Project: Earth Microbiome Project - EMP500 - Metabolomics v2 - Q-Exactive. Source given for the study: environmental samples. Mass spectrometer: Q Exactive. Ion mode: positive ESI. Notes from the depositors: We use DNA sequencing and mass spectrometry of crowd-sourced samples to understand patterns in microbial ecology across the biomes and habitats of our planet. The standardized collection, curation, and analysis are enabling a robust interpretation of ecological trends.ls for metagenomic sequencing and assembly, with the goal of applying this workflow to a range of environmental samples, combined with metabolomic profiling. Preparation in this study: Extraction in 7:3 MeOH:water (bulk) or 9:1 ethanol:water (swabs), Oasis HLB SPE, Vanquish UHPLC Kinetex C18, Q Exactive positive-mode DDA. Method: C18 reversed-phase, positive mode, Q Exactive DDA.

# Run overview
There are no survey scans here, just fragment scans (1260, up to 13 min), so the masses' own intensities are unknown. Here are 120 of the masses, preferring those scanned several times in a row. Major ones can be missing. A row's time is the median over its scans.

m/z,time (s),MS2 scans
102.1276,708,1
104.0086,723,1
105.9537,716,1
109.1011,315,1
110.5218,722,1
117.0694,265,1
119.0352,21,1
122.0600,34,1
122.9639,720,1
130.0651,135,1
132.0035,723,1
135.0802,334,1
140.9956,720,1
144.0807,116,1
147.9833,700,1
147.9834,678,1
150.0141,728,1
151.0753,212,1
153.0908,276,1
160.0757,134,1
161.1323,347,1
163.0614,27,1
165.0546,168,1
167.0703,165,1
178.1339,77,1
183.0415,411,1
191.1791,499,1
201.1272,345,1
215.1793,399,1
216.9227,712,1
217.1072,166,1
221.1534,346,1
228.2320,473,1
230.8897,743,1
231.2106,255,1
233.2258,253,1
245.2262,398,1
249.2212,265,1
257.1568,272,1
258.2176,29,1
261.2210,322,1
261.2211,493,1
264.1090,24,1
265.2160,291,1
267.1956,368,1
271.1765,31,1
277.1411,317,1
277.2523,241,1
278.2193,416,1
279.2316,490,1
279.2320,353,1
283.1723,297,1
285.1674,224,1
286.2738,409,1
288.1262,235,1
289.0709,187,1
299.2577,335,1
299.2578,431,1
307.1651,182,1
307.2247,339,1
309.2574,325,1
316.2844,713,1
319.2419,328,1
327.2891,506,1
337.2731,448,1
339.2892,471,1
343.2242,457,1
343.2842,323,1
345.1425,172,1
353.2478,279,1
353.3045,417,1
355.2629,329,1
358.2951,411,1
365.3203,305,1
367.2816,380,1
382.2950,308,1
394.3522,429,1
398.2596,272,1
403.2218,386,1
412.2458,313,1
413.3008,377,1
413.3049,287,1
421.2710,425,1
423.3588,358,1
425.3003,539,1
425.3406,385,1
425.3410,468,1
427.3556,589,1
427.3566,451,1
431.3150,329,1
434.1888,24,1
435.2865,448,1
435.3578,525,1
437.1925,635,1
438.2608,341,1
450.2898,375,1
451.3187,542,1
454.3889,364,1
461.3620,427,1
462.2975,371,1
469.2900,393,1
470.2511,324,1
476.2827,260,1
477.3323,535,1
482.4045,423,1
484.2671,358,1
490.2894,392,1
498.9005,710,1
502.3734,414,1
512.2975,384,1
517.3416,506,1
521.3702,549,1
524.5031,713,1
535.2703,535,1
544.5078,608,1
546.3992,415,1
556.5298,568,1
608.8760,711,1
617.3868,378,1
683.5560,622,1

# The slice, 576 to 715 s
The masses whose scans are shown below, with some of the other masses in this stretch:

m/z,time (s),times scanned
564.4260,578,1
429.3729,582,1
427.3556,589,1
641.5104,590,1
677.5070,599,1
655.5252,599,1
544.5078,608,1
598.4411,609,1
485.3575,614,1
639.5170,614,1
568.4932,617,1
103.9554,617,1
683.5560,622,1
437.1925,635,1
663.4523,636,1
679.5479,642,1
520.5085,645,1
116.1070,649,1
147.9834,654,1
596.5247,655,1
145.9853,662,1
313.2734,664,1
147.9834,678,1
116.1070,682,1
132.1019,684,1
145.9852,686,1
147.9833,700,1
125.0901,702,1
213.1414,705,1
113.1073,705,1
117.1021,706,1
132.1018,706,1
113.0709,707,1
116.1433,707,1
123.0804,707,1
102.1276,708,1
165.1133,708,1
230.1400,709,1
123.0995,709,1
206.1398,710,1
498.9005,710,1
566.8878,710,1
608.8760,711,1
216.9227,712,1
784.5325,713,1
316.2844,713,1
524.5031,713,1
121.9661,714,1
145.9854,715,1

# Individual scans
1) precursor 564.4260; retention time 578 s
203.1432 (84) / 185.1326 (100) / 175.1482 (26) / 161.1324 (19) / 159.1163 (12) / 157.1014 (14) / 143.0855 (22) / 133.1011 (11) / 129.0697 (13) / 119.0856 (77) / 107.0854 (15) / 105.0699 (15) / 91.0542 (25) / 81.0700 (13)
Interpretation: Tentative composition C33H58NO6+. Estimated probability 0.79.
Fragment ions:
81.0700 = C6H9+
91.0542 = C7H7+
105.0699 = C8H9+
107.0854 = C8H11+
119.0856 = C9H11+
129.0697 = C10H9+
133.1011 = C10H13+
143.0855 = C11H11+
157.1014 = C12H13+
159.1163 = C12H15+
161.1324 = C12H17+
175.1482 = C13H19+
185.1326 = C14H17+
203.1432 = C14H19O+

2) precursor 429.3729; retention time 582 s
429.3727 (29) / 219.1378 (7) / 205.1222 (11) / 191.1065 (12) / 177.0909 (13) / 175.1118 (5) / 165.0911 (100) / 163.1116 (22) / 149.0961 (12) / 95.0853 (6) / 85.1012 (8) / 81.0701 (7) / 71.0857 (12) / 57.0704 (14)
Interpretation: Ion formula C29H49O2+; adduct and structure open. Estimated probability 0.99. Likely class: Prenol lipids.
Chance of each structure:
Cc1c(C)c2c(c(C)c1O)C=CC(C)(CCCC(C)CCCC(C)CCCC(C)C)O2 as [M+H]+, p=0.12
Tocopherylquinone, CC1=C(C)C(=O)C(CCC(C)(O)CCCC(C)CCCC(C)CCCC(C)C)=C(C)C1=O as [M+H-H2O]+, p=0.09
Cc1c(C)c2c(c(C)c1O)CCC(C)(CCCC(C)CCCC(C)CCCC(C)(C)O)O2 as [M+H-H2O]+, p=0.04
13-hydroxy-alpha-tocopherol, Cc1c(C)c2c(c(C)c1O)CCC(C)(CCCC(C)CCCC(C)CCCC(C)CO)O2 as [M+H-H2O]+, p=0.03
not listed, p=0.72
Fragment ions:
57.0704 = C4H9+
71.0857 = C5H11+
81.0701 = C6H9+
85.1012 = C6H13+
95.0853 = C7H11+
149.0961 = C10H13O+
163.1116 = C11H15O+
165.0911 = C10H13O2+
175.1118 = C12H15O+
177.0909 = C11H13O2+
191.1065 = C12H15O2+
205.1222 = C13H17O2+
219.1378 = C14H19O2+
429.3727 = precursor

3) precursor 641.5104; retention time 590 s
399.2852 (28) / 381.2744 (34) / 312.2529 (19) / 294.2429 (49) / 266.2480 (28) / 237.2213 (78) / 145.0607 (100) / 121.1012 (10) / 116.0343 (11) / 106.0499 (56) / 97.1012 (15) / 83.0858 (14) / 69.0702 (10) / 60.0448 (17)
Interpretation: Ion C36H69N2O7+, likely [M+H]+ of C36H68N2O7; structure open. Estimated probability 1.00. Likely class: Carboxylic acids and derivatives.
Chance of each structure for C36H68N2O7 [M+H]+:
CC(C)CCCCCCCCCCCC(=O)OC(CCCCCCCCCCC(C)C)CC(=O)NCC(=O)NC(CO)C(=O)O, p=0.10
Topostin D (D640), CCCCCCCCCCCCCC(CC(=O)NCC(=O)NC(CO)C(=O)O)OC(=O)CCCCCCCCCCCC(C)C, p=0.08
not listed, p=0.82
Fragment ions:
60.0448 = C2H6NO+
69.0702 = C5H9+
83.0858 = C6H11+
97.1012 = C7H13+
106.0499 = C3H8NO3+
116.0343 = C4H6NO3+
121.1012 = C9H13+
145.0607 = C5H9N2O3+
237.2213 = C16H29O+
266.2480 = C17H32NO+
294.2429 = C18H32NO2+
312.2529 = C18H34NO3+
381.2744 = C21H37N2O4+
399.2852 = C21H39N2O5+

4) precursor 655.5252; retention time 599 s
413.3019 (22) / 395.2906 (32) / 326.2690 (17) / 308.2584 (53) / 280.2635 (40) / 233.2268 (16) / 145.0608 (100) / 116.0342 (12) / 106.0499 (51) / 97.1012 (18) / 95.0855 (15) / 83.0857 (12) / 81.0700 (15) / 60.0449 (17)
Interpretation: Ion C37H71N2O7+, likely [M+H]+ of C37H70N2O7; structure open. Estimated probability 1.00.
Fragment ions:
60.0449 = C2H6NO+
81.0700 = C6H9+
83.0857 = C6H11+
95.0855 = C7H11+
97.1012 = C7H13+
106.0499 = C3H8NO3+
116.0342 = C4H6NO3+
145.0608 = C5H9N2O3+
233.2268 = C17H29+
280.2635 = C18H34NO+
308.2584 = C19H34NO2+
326.2690 = C19H36NO3+
395.2906 = C22H39N2O4+
413.3019 = C22H41N2O5+

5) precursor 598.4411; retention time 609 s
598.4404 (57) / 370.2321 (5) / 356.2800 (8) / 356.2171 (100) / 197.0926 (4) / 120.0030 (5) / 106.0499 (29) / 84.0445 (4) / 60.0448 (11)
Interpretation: Small ions: 106.0499 C3H8NO3+, 60.0448 C2H6NO+. Formula: undetermined. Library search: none.

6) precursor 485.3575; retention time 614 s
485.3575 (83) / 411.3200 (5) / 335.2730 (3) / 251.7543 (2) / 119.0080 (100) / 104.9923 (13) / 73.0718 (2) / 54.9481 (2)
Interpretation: Ranked ion formulas (unconfirmed): C28H54O2PS+, score 0.47. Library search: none.

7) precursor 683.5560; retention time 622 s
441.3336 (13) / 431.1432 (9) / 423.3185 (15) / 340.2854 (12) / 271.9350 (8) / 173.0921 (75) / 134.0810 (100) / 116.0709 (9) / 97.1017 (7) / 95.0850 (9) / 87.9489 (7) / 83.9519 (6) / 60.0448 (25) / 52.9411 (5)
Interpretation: Ranked ion formulas (unconfirmed): C39H75N2O7+, score 0.74. Under C39H75N2O7+: peaks explained: 340.2854 C20H38NO3+, 173.0921 C7H13N2O3+, 134.0810 C5H12NO3+, 116.0709 C5H10NO2+, 97.1017 C7H13+, 95.0850 C7H11+, 60.0448 C2H6NO+. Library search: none.

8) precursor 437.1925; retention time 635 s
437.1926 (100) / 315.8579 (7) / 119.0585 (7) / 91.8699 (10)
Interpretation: Tentative composition C24H30NaO6+. This ion alone may not settle the call.

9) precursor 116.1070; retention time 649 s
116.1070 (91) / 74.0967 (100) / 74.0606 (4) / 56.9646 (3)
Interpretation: Ion formula C6H14NO+; adduct and structure open. Estimated probability 0.99. Likely class: Carboxylic acids and derivatives.
Fragment ions:
74.0606 = C3H8NO+
74.0967 = C4H12N+
116.1070 = precursor

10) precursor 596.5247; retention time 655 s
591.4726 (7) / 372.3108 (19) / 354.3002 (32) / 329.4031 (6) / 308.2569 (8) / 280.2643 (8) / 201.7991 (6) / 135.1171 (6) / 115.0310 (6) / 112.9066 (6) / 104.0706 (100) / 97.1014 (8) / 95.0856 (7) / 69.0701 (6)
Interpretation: Tentative composition C36H70NO5+. Estimated probability 0.78.
Fragment ions:
69.0701 = C5H9+
95.0856 = C7H11+
97.1014 = C7H13+
135.1171 = C10H15+
354.3002 = C21H40NO3+
372.3108 = C21H42NO4+

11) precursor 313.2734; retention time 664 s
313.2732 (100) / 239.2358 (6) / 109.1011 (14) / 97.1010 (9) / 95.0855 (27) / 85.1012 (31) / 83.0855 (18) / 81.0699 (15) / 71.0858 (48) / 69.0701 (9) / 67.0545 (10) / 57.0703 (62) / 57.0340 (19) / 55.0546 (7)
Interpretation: Probably MG 16:0, C19H38O4, as [M+H-H2O]+. Estimated probability 0.84.
Fragment ions:
55.0546 = C4H7+
57.0340 = C3H5O+
57.0703 = C4H9+
67.0545 = C5H7+
69.0701 = C5H9+
71.0858 = C5H11+
81.0699 = C6H9+
83.0855 = C6H11+
85.1012 = C6H13+
95.0855 = C7H11+
97.1010 = C7H13+
109.1011 = C8H13+
239.2358 = C16H31O+
313.2732 = precursor

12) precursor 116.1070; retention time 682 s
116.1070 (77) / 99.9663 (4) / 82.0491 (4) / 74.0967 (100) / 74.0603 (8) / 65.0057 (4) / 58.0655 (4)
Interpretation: Ion formula C6H14NO+; adduct and structure open. Estimated probability 1.00. Likely class: Carboxylic acids and derivatives.
Fragment ions:
58.0655 = C3H8N+
74.0603 = C3H8NO+
74.0967 = C4H12N+
116.1070 = precursor

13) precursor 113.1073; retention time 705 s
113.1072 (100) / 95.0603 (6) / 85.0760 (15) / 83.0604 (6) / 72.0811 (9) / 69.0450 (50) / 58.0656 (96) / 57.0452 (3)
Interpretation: Ion C6H13N2+, likely [M+H]+ of C6H12N2; structure open. Estimated probability 0.81. Likely class: Organonitrogen compounds.
Chance of each structure for C6H13N2 [M]+:
cyanomethyl-ethyl-dimethylazanium, CC[N+](C)(C)CC#N, p=0.15
not listed, p=0.85
Fragment ions:
58.0656 = C3H8N+
69.0450 = C3H5N2+
72.0811 = C4H10N+
83.0604 = C4H7N2+
85.0760 = C4H9N2+
113.1072 = precursor

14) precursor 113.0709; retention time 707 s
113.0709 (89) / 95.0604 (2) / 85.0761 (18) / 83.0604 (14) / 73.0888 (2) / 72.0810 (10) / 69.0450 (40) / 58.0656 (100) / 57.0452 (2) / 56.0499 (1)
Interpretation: Ion formula C5H9N2O+; adduct and structure open. Estimated probability 1.00.
Fragment ions:
58.0656 = C3H8N+
69.0450 = C3H5N2+
83.0604 = C4H7N2+
85.0761 = C4H9N2+
113.0709 = precursor

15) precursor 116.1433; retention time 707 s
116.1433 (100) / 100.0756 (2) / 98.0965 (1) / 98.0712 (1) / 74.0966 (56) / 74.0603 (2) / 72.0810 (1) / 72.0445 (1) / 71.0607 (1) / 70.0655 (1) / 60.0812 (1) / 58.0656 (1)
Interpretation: Ion C7H18N+, likely [M+H]+ of C7H17N; structure open. Estimated probability 0.96. Likely class: Organonitrogen compounds.
Fragment ions:
74.0966 = C4H12N+
116.1433 = precursor

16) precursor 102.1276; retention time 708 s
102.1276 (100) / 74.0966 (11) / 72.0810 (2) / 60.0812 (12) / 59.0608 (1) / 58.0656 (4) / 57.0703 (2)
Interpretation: Ion formula C6H16N+; adduct and structure open. Estimated probability 1.00. Likely class: Organonitrogen compounds.
Fragment ions:
57.0703 = C4H9+
58.0656 = C3H8N+
60.0812 = C3H10N+
72.0810 = C4H10N+
74.0966 = C4H12N+
102.1276 = precursor

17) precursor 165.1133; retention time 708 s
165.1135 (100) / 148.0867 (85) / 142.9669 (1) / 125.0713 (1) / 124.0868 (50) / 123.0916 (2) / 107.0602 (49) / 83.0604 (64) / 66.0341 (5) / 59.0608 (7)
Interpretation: Ion formula C8H13N4+; adduct and structure open. Estimated probability 1.00.
Fragment ions:
59.0608 = C2H7N2+
66.0341 = C4H4N+
83.0604 = C4H7N2+
107.0602 = C6H7N2+
124.0868 = C6H10N3+
148.0867 = C8H10N3+
165.1135 = precursor

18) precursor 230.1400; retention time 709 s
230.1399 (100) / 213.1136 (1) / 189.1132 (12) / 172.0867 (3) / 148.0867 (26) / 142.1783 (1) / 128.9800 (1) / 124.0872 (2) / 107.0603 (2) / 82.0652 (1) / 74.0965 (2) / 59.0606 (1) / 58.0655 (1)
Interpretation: Ion formula C12H16N5+; adduct and structure open. Estimated probability 1.00. Likely class: Diazines.
Fragment ions:
74.0965 = C4H12N+
107.0603 = C6H7N2+
124.0872 = C6H10N3+
148.0867 = C8H10N3+
172.0867 = C10H10N3+
189.1132 = C10H13N4+
230.1399 = precursor

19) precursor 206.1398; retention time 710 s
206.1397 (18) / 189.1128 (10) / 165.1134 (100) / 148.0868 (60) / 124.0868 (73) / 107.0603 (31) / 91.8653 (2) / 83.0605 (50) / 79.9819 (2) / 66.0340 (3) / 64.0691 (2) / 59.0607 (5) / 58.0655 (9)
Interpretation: Ion formula C10H16N5+; adduct and structure open. Estimated probability 1.00.
Fragment ions:
58.0655 = C3H8N+
59.0607 = C2H7N2+
83.0605 = C4H7N2+
107.0603 = C6H7N2+
124.0868 = C6H10N3+
148.0868 = C8H10N3+
165.1134 = C8H13N4+
189.1128 = C10H13N4+
206.1397 = precursor

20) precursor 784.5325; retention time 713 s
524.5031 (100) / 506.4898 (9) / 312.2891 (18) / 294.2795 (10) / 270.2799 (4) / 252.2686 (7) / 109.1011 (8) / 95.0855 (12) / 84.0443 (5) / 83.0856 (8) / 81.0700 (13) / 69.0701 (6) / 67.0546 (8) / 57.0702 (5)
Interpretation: Ion C39H79NO12P+, likely [M+H]+ of C39H78NO12P; structure open. Estimated probability 0.94. Likely class: Sphingolipids.
Fragment ions:
57.0702 = C4H9+
67.0546 = C5H7+
69.0701 = C5H9+
81.0700 = C6H9+
83.0856 = C6H11+
84.0443 = C4H6NO+
95.0855 = C7H11+
109.1011 = C8H13+
252.2686 = C17H34N+
294.2795 = C19H36NO+
312.2891 = C19H38NO2+
524.5031 = C33H66NO3+

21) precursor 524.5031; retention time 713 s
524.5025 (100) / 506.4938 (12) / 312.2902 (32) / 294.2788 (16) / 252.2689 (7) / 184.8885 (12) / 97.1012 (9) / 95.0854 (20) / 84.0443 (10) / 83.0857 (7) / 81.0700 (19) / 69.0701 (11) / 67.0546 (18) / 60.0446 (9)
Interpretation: Ion formula C33H66NO3+; adduct and structure open. Estimated probability 0.99.
Fragment ions:
60.0446 = C2H6NO+
67.0546 = C5H7+
69.0701 = C5H9+
81.0700 = C6H9+
83.0857 = C6H11+
84.0443 = C4H6NO+
95.0854 = C7H11+
97.1012 = C7H13+
252.2689 = C17H34N+
294.2788 = C19H36NO+
312.2902 = C19H38NO2+
506.4938 = C33H64NO2+
524.5025 = precursor

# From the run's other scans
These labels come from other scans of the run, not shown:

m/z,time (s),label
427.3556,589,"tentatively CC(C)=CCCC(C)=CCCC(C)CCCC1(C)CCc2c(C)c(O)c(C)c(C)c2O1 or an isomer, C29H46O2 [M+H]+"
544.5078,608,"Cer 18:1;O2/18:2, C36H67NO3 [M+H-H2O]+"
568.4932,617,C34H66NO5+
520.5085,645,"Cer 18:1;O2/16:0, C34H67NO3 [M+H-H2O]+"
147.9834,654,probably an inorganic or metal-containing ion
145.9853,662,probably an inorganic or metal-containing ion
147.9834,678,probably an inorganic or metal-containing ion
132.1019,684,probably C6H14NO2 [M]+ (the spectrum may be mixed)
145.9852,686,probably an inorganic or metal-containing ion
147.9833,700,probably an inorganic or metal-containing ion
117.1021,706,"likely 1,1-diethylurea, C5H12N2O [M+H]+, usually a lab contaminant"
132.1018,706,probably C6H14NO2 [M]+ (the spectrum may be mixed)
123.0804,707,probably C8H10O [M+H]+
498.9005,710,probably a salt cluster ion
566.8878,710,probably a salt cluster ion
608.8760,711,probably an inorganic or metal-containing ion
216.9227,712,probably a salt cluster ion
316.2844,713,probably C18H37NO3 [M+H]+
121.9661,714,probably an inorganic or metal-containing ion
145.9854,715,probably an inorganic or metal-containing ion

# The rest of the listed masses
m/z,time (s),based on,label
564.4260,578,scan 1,tentatively C33H58NO6+
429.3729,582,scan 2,C29H49O2+
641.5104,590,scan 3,probably C36H68N2O7 [M+H]+
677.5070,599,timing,probably [M+Na]+ of the molecule that gives 655.5252 (C37H70N2O7)
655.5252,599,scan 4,probably C37H70N2O7 [M+H]+
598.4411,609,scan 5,not assigned
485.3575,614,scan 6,not assigned
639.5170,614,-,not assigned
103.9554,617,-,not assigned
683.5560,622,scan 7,not assigned
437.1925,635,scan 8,tentatively C24H30NaO6+
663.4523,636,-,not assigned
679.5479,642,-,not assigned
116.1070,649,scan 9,C6H14NO+
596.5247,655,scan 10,tentatively C36H70NO5+
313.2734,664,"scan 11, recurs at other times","likely MG 16:0, C19H38O4 [M+H-H2O]+ (perhaps background, or a peak's tail)"
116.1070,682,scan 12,C6H14NO+
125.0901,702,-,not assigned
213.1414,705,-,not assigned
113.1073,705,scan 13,probably C6H12N2 [M+H]+
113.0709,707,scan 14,C5H9N2O+
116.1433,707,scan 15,probably C7H17N [M+H]+
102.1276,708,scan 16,C6H16N+
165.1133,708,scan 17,C8H13N4+
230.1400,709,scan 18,C12H16N5+
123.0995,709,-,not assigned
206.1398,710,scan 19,C10H16N5+
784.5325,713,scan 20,probably C39H78NO12P [M+H]+
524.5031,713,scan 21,C33H66NO3+

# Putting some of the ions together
- At 599 s, 2 masses probably come from one molecule, C37H70N2O7: 655.5252 [M+H]+ and 677.5070 [M+Na]+.